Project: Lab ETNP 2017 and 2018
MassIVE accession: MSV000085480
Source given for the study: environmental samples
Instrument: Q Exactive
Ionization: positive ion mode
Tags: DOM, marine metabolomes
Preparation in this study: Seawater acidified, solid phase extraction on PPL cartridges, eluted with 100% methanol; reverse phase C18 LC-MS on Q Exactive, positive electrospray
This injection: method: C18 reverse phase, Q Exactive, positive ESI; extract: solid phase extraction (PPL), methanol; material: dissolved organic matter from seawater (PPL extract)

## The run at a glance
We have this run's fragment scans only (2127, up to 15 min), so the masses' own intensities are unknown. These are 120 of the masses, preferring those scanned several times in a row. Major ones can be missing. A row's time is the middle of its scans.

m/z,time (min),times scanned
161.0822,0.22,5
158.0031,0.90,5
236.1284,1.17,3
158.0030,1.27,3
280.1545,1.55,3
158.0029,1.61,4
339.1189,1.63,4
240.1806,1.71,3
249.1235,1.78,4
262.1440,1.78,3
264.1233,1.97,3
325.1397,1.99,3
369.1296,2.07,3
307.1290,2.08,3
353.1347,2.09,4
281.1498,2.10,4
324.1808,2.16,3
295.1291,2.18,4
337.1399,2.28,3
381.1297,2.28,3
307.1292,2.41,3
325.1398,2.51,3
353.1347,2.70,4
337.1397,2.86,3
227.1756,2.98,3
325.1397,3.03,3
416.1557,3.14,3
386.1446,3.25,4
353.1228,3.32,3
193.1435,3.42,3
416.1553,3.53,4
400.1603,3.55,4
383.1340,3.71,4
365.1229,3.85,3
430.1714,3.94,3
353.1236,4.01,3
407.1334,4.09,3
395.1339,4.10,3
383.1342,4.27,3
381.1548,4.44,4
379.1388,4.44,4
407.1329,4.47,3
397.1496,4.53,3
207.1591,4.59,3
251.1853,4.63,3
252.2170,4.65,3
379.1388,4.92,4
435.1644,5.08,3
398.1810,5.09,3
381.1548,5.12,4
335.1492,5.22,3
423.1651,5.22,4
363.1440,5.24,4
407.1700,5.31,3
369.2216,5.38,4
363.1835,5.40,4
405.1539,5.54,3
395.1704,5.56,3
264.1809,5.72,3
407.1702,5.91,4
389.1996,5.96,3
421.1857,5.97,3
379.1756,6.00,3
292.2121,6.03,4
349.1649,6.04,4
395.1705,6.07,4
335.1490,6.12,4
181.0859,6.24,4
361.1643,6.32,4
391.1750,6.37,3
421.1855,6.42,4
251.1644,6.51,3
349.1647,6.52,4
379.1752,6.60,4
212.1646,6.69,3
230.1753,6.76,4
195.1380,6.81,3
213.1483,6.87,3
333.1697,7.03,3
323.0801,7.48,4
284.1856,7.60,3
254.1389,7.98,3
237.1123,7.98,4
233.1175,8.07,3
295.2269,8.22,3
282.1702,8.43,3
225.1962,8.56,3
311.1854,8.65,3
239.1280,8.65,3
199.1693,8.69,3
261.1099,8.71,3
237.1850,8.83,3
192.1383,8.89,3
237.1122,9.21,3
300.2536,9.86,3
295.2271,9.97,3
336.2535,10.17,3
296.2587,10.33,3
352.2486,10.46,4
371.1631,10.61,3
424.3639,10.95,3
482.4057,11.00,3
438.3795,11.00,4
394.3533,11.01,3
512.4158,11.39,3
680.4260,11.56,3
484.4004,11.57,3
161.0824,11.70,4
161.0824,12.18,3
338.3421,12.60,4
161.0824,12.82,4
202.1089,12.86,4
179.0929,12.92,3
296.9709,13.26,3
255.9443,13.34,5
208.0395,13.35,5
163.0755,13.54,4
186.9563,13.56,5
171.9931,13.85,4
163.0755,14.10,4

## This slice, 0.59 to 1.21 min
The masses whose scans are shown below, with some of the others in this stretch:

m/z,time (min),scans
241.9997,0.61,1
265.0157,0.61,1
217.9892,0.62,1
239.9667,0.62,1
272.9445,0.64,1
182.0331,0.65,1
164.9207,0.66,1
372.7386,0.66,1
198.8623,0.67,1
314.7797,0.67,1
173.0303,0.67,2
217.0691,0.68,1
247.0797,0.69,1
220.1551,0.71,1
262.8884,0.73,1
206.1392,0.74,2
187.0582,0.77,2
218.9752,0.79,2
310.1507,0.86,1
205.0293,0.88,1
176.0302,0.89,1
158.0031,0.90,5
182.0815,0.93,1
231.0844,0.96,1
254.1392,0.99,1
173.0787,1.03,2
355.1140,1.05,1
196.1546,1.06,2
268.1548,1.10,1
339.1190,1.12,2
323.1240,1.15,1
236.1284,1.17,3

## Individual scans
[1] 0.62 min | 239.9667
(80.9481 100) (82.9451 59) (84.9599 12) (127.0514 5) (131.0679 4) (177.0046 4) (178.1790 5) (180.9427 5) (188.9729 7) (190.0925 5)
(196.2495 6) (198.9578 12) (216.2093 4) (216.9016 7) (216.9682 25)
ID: Reads as inorganic or metal-containing ion. Confidence 0.80.

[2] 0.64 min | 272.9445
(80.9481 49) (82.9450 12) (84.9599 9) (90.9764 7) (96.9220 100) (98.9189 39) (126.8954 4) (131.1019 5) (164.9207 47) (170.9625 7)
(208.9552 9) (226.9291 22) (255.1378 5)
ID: Reads as inorganic or metal-containing ion. Confidence 0.80.

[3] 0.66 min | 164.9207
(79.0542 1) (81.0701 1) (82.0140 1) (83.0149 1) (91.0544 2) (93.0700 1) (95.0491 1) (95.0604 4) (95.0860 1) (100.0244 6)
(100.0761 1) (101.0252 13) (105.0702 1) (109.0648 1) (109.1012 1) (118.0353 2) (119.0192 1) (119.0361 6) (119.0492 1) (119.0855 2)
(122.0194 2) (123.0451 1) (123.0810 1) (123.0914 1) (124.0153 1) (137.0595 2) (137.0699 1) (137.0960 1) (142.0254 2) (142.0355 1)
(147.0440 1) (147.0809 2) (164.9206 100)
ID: Not annotated.

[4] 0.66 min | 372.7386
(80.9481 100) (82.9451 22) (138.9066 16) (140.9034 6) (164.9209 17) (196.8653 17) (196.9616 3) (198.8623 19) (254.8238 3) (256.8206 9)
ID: Reads as inorganic or metal-containing ion. Confidence 0.80.

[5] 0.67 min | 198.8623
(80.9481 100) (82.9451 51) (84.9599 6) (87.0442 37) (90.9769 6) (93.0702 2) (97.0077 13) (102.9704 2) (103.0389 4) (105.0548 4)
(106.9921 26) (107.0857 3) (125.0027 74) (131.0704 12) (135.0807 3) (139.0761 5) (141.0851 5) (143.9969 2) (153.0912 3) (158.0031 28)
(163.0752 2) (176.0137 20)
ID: Reads as inorganic or metal-containing ion. This scan alone may not settle the call. Confidence 0.78.

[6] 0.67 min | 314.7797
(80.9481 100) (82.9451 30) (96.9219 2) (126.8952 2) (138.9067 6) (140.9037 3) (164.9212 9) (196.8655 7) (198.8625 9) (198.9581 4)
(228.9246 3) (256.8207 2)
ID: Reads as inorganic or metal-containing ion. Confidence 0.80.

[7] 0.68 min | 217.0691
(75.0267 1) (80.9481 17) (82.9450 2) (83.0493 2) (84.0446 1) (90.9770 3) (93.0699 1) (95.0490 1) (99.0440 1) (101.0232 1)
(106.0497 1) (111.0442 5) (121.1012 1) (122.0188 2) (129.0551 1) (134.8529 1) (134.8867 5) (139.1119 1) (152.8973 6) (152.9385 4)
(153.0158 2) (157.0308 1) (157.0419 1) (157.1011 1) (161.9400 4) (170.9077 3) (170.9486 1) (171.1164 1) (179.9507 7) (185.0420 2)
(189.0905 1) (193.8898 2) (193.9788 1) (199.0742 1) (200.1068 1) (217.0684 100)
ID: Reads as inorganic or metal-containing ion. This scan alone may not settle the call. Confidence 0.78.

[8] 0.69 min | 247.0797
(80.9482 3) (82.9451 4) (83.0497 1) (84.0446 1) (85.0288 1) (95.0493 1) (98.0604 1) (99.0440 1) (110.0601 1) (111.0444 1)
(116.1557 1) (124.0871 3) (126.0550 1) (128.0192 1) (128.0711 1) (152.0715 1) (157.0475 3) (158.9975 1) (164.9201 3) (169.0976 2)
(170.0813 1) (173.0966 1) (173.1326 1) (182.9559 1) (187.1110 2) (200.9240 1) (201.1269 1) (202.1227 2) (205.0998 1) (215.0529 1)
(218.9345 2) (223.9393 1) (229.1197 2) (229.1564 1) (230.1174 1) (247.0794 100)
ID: Mass differences fit CH4O to 215.0529. By mass alone: 170.0813 C8H12NO3+, 128.0711 C6H10NO2+, 126.0550 C6H8NO2+, 124.0871 C6H10N3+, 111.0444 C6H7O2+, 110.0601 C6H8NO+, 99.0440 C5H7O2+, 98.0604 C5H8NO+, 95.0493 C6H7O+, 85.0288 C4H5O2+, 84.0446 C4H6NO+, 83.0497 C5H7O+.

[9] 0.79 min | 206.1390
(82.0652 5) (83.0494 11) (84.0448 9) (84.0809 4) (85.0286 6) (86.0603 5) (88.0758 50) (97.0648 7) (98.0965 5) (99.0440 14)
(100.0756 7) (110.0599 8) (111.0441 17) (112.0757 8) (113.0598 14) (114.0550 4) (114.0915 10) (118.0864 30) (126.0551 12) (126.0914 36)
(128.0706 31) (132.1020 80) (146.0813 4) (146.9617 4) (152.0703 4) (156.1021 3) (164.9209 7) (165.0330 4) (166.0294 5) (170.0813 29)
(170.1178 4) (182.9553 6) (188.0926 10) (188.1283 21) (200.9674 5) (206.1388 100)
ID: Composition C9H20NO4+; not identified further. Confidence 1.00.
Assigned peaks: 82.0652: C5H8N+; 83.0494: C5H7O+; 84.0448: C4H6NO+; 84.0809: C5H10N+ (C4H10O4 lost); 85.0286: C4H5O2+; 86.0603: C4H8NO+ (C5H12O3 lost); 88.0758: C4H10NO+ (C5H10O3 lost); 97.0648: C6H9O+; 98.0965: C6H12N+ (C3H8O4 lost); 99.0440: C5H7O2+; 100.0756: C5H10NO+ (C4H10O3 lost); 110.0599: C6H8NO+; 111.0441: C6H7O2+; 112.0757: C6H10NO+; 113.0598: C6H9O2+; 114.0915: C6H12NO+ (C3H8O3 lost); 118.0864: C5H12NO2+ (C4H8O2 lost); 126.0551: C6H8NO2+; 126.0914: C7H12NO+; 128.0706: C6H10NO2+; 132.1020: C6H14NO2+ (C3H6O2 lost); 146.0813: C6H12NO3+ (C3H8O lost); 156.1021: C8H14NO2+; 170.1178: C9H16NO2+ (2 H2O lost); 188.1283: C9H18NO3+ (H2O lost); 206.1388: C9H20NO4+ (precursor)

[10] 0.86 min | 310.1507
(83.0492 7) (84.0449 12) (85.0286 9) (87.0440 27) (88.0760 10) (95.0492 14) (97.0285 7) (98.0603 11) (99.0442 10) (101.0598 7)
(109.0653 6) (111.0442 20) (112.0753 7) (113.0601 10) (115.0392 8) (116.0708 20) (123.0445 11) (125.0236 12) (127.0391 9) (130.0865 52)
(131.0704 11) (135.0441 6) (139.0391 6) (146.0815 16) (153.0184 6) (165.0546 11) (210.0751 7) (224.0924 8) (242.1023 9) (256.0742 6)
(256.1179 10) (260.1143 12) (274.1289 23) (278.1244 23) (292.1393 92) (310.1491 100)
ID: Likely formula C12H23NO8 ([M+H]+, ion C12H24NO8+). Confidence 0.95.
Assigned peaks: 83.0492: C5H7O+; 84.0449: C4H6NO+; 85.0286: C4H5O2+; 87.0440: C4H7O2+; 88.0760: C4H10NO+; 95.0492: C6H7O+; 97.0285: C5H5O2+; 98.0603: C5H8NO+; 99.0442: C5H7O2+; 101.0598: C5H9O2+; 109.0653: C7H9O+; 111.0442: C6H7O2+; 112.0753: C6H10NO+ (C6H14O7 lost); 113.0601: C6H9O2+ (C6H15NO6 lost); 115.0392: C5H7O3+ (C7H17NO5 lost); 116.0708: C5H10NO2+ (C7H14O6 lost); 123.0445: C7H7O2+; 125.0236: C6H5O3+; 127.0391: C6H7O3+; 130.0865: C6H12NO2+ (C6H12O6 lost); 131.0704: C6H11O3+ (C6H13NO5 lost); 135.0441: C8H7O2+; 139.0391: C7H7O3+; 146.0815: C6H12NO3+ (C6H12O5 lost); 153.0184: C7H5O4+; 165.0546: C9H9O3+; 224.0924: C11H14NO4+; 242.1023: C11H16NO5+; 256.1179: C12H18NO5+ (3 H2O lost); 274.1289: C12H20NO6+ (2 H2O lost); 278.1244: C11H20NO7+ (CH4O lost); 292.1393: C12H22NO7+ (H2O lost); 310.1491: C12H24NO8+ (precursor)

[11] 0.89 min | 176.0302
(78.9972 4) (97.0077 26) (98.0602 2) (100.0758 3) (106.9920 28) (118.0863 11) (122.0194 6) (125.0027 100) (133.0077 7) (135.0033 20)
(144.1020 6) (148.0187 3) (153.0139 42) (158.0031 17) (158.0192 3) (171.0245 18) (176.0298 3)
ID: No confident match or formula.

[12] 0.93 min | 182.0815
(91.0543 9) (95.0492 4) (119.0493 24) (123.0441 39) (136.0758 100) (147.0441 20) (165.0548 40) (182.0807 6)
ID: Neutral formula C9H11NO3 ([M+H]+); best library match Tyrosine, SMILES NC(Cc1ccc(O)cc1)C(=O)O. Compound class: Organic acids and derivatives / Carboxylic acids and derivatives.
Assigned peaks: 91.0543: C7H7+ (C2H5NO3 lost); 95.0492: C6H7O+ (C3H5NO2 lost); 119.0493: C8H7O+ (CH5NO2 lost); 123.0441: C7H7O2+ (C2H5NO lost); 136.0758: C8H10NO+ (CH2O2 lost); 147.0441: C9H7O2+ (H2O + NH3 lost); 165.0548: C9H9O3+ (NH3 lost); 182.0807: C9H12NO3+ (precursor)

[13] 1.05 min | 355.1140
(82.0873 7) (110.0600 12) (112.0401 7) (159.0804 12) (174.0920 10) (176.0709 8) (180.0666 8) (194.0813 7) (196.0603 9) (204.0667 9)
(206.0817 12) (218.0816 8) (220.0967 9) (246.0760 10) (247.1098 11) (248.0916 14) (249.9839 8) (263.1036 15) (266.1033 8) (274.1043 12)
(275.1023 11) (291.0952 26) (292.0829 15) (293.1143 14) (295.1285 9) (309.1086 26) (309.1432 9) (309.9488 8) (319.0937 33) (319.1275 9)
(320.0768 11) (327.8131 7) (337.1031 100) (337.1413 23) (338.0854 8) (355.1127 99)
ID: Ion formula probably C15H19N2O8+. Confidence 0.75.
Assigned peaks: 110.0600: C6H8NO+; 112.0401: C5H6NO2+; 159.0804: C11H11O+ (C4H8N2O7 lost); 174.0920: C11H12NO+ (C4H7NO7 lost); 176.0709: C10H10NO2+ (C5H9NO6 lost); 180.0666: C9H10NO3+ (C6H9NO5 lost); 194.0813: C10H12NO3+ (C5H7NO5 lost); 196.0603: C9H10NO4+ (C6H9NO4 lost); 204.0667: C11H10NO3+ (C4H9NO5 lost); 206.0817: C11H12NO3+ (C4H7NO5 lost); 218.0816: C12H12NO3+ (C3H7NO5 lost); 220.0967: C12H14NO3+ (C3H5NO5 lost); 246.0760: C13H12NO4+ (C2H7NO4 lost); 248.0916: C13H14NO4+ (C2H5NO4 lost); 263.1036: C13H15N2O4+ (C2H4O4 lost); 266.1033: C13H16NO5+ (C2H3NO3 lost); 274.1043: C12H18O7+•; 275.1023: C14H15N2O4+ (CH4O4 lost); 291.0952: C11H17NO8+•; 292.0829: C14H14NO6+ (CH5NO2 lost); 293.1143: C14H17N2O5+ (CH2O3 lost); 309.1086: C14H17N2O6+ (CH2O2 lost); 319.0937: C15H15N2O6+ (2 H2O lost); 320.0768: C15H14NO7+ (H2O + NH3 lost); 337.1031: C15H17N2O7+ (H2O lost); 355.1127: C15H19N2O8+ (precursor)

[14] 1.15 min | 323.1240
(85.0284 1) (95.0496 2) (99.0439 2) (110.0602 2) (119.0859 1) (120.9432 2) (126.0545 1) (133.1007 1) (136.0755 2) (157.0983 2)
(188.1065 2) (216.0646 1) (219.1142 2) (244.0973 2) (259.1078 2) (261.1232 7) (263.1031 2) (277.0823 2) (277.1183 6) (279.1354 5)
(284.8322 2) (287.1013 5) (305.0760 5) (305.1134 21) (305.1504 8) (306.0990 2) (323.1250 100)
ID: Composition C15H19N2O6+; not identified further. Confidence 1.00.
Assigned peaks: 85.0284: C4H5O2+; 95.0496: C6H7O+; 99.0439: C5H7O2+; 110.0602: C6H8NO+; 119.0859: C9H11+; 126.0545: C6H8NO2+ (C9H11NO4 lost); 133.1007: C10H13+ (C5H6N2O6 lost); 136.0755: C8H10NO+ (C7H9NO5 lost); 157.0983: C7H13N2O2+ (C8H6O4 lost); 188.1065: C12H14NO+ (C3H5NO5 lost); 244.0973: C14H14NO3+ (CH5NO3 lost); 259.1078: C14H15N2O3+ (CH2O2 + H2O lost); 261.1232: C14H17N2O3+ (CH2O3 lost); 263.1031: C13H15N2O4+ (C2H4O2 lost); 277.0823: C13H13N2O5+ (C2H6O lost); 277.1183: C14H17N2O4+ (CH2O2 lost); 305.1134: C15H17N2O5+ (H2O lost); 323.1250: C15H19N2O6+ (precursor)

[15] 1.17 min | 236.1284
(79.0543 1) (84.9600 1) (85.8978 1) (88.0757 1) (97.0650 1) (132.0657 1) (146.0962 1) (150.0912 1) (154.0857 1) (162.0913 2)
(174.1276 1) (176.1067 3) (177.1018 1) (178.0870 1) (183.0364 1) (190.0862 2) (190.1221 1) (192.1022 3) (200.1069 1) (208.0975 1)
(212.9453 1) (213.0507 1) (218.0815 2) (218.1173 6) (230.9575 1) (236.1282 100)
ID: Composition C13H18NO3+; not identified further. Confidence 1.00.
Assigned peaks: 79.0543: C6H7+ (C7H11NO3 lost); 88.0757: C4H10NO+ (C9H8O2 lost); 97.0650: C6H9O+ (C7H9NO2 lost); 132.0657: C5H10NO3+ (C8H8 lost); 146.0962: C10H12N+ (C3H6O3 lost); 150.0912: C9H12NO+ (C4H6O2 lost); 154.0857: C8H12NO2+ (C5H6O lost); 162.0913: C10H12NO+ (C3H6O2 lost); 174.1276: C12H16N+ (CH2O3 lost); 176.1067: C11H14NO+ (C2H4O2 lost); 178.0870: C10H12NO2+ (C3H6O lost); 190.0862: C11H12NO2+ (C2H6O lost); 190.1221: C12H16NO+ (CH2O2 lost); 192.1022: C11H14NO2+ (C2H4O lost); 200.1069: C13H14NO+ (2 H2O lost); 208.0975: C11H14NO3+ (C2H4 lost); 218.1173: C13H16NO2+ (H2O lost); 236.1282: C13H18NO3+ (precursor)
Chance of each structure for C13H17NO3 [M+H]+: Virosine B, O=C1C=C2CC3C(O)CC2(O1)C1CCCCN31 16%; O=C1C=C2CC(O)C3CC2(O1)C1CCCCN31 4%; O=C1C=C2C(O)CC3CC2(O1)C1CCCCN31 3%; other 77%

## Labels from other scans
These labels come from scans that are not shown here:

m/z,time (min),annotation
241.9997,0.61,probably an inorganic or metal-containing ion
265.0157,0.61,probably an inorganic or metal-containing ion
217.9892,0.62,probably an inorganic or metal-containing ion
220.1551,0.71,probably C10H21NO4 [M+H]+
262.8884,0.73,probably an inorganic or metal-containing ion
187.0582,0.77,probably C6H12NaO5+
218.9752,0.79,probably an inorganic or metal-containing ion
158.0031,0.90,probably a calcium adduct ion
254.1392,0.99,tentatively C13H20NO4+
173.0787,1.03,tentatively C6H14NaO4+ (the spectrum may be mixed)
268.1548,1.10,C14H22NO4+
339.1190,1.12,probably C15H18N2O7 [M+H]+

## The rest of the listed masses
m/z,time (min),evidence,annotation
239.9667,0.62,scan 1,probably an inorganic or metal-containing ion
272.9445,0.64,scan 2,probably an inorganic or metal-containing ion
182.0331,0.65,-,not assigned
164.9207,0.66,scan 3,not assigned
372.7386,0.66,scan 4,probably an inorganic or metal-containing ion
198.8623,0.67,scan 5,probably an inorganic or metal-containing ion
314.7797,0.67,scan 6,probably an inorganic or metal-containing ion
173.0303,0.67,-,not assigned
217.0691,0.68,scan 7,probably an inorganic or metal-containing ion
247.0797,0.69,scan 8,not assigned
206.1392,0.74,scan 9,C9H20NO4+
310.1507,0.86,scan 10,probably C12H23NO8 [M+H]+
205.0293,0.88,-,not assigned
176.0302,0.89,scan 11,not assigned
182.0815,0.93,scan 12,"putatively Tyrosine, C9H11NO3 [M+H]+"
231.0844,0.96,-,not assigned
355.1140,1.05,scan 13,tentatively C15H19N2O8+
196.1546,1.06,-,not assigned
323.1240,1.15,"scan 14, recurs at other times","C15H19N2O6+ (perhaps background, or a peak's tail)"
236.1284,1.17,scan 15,C13H18NO3+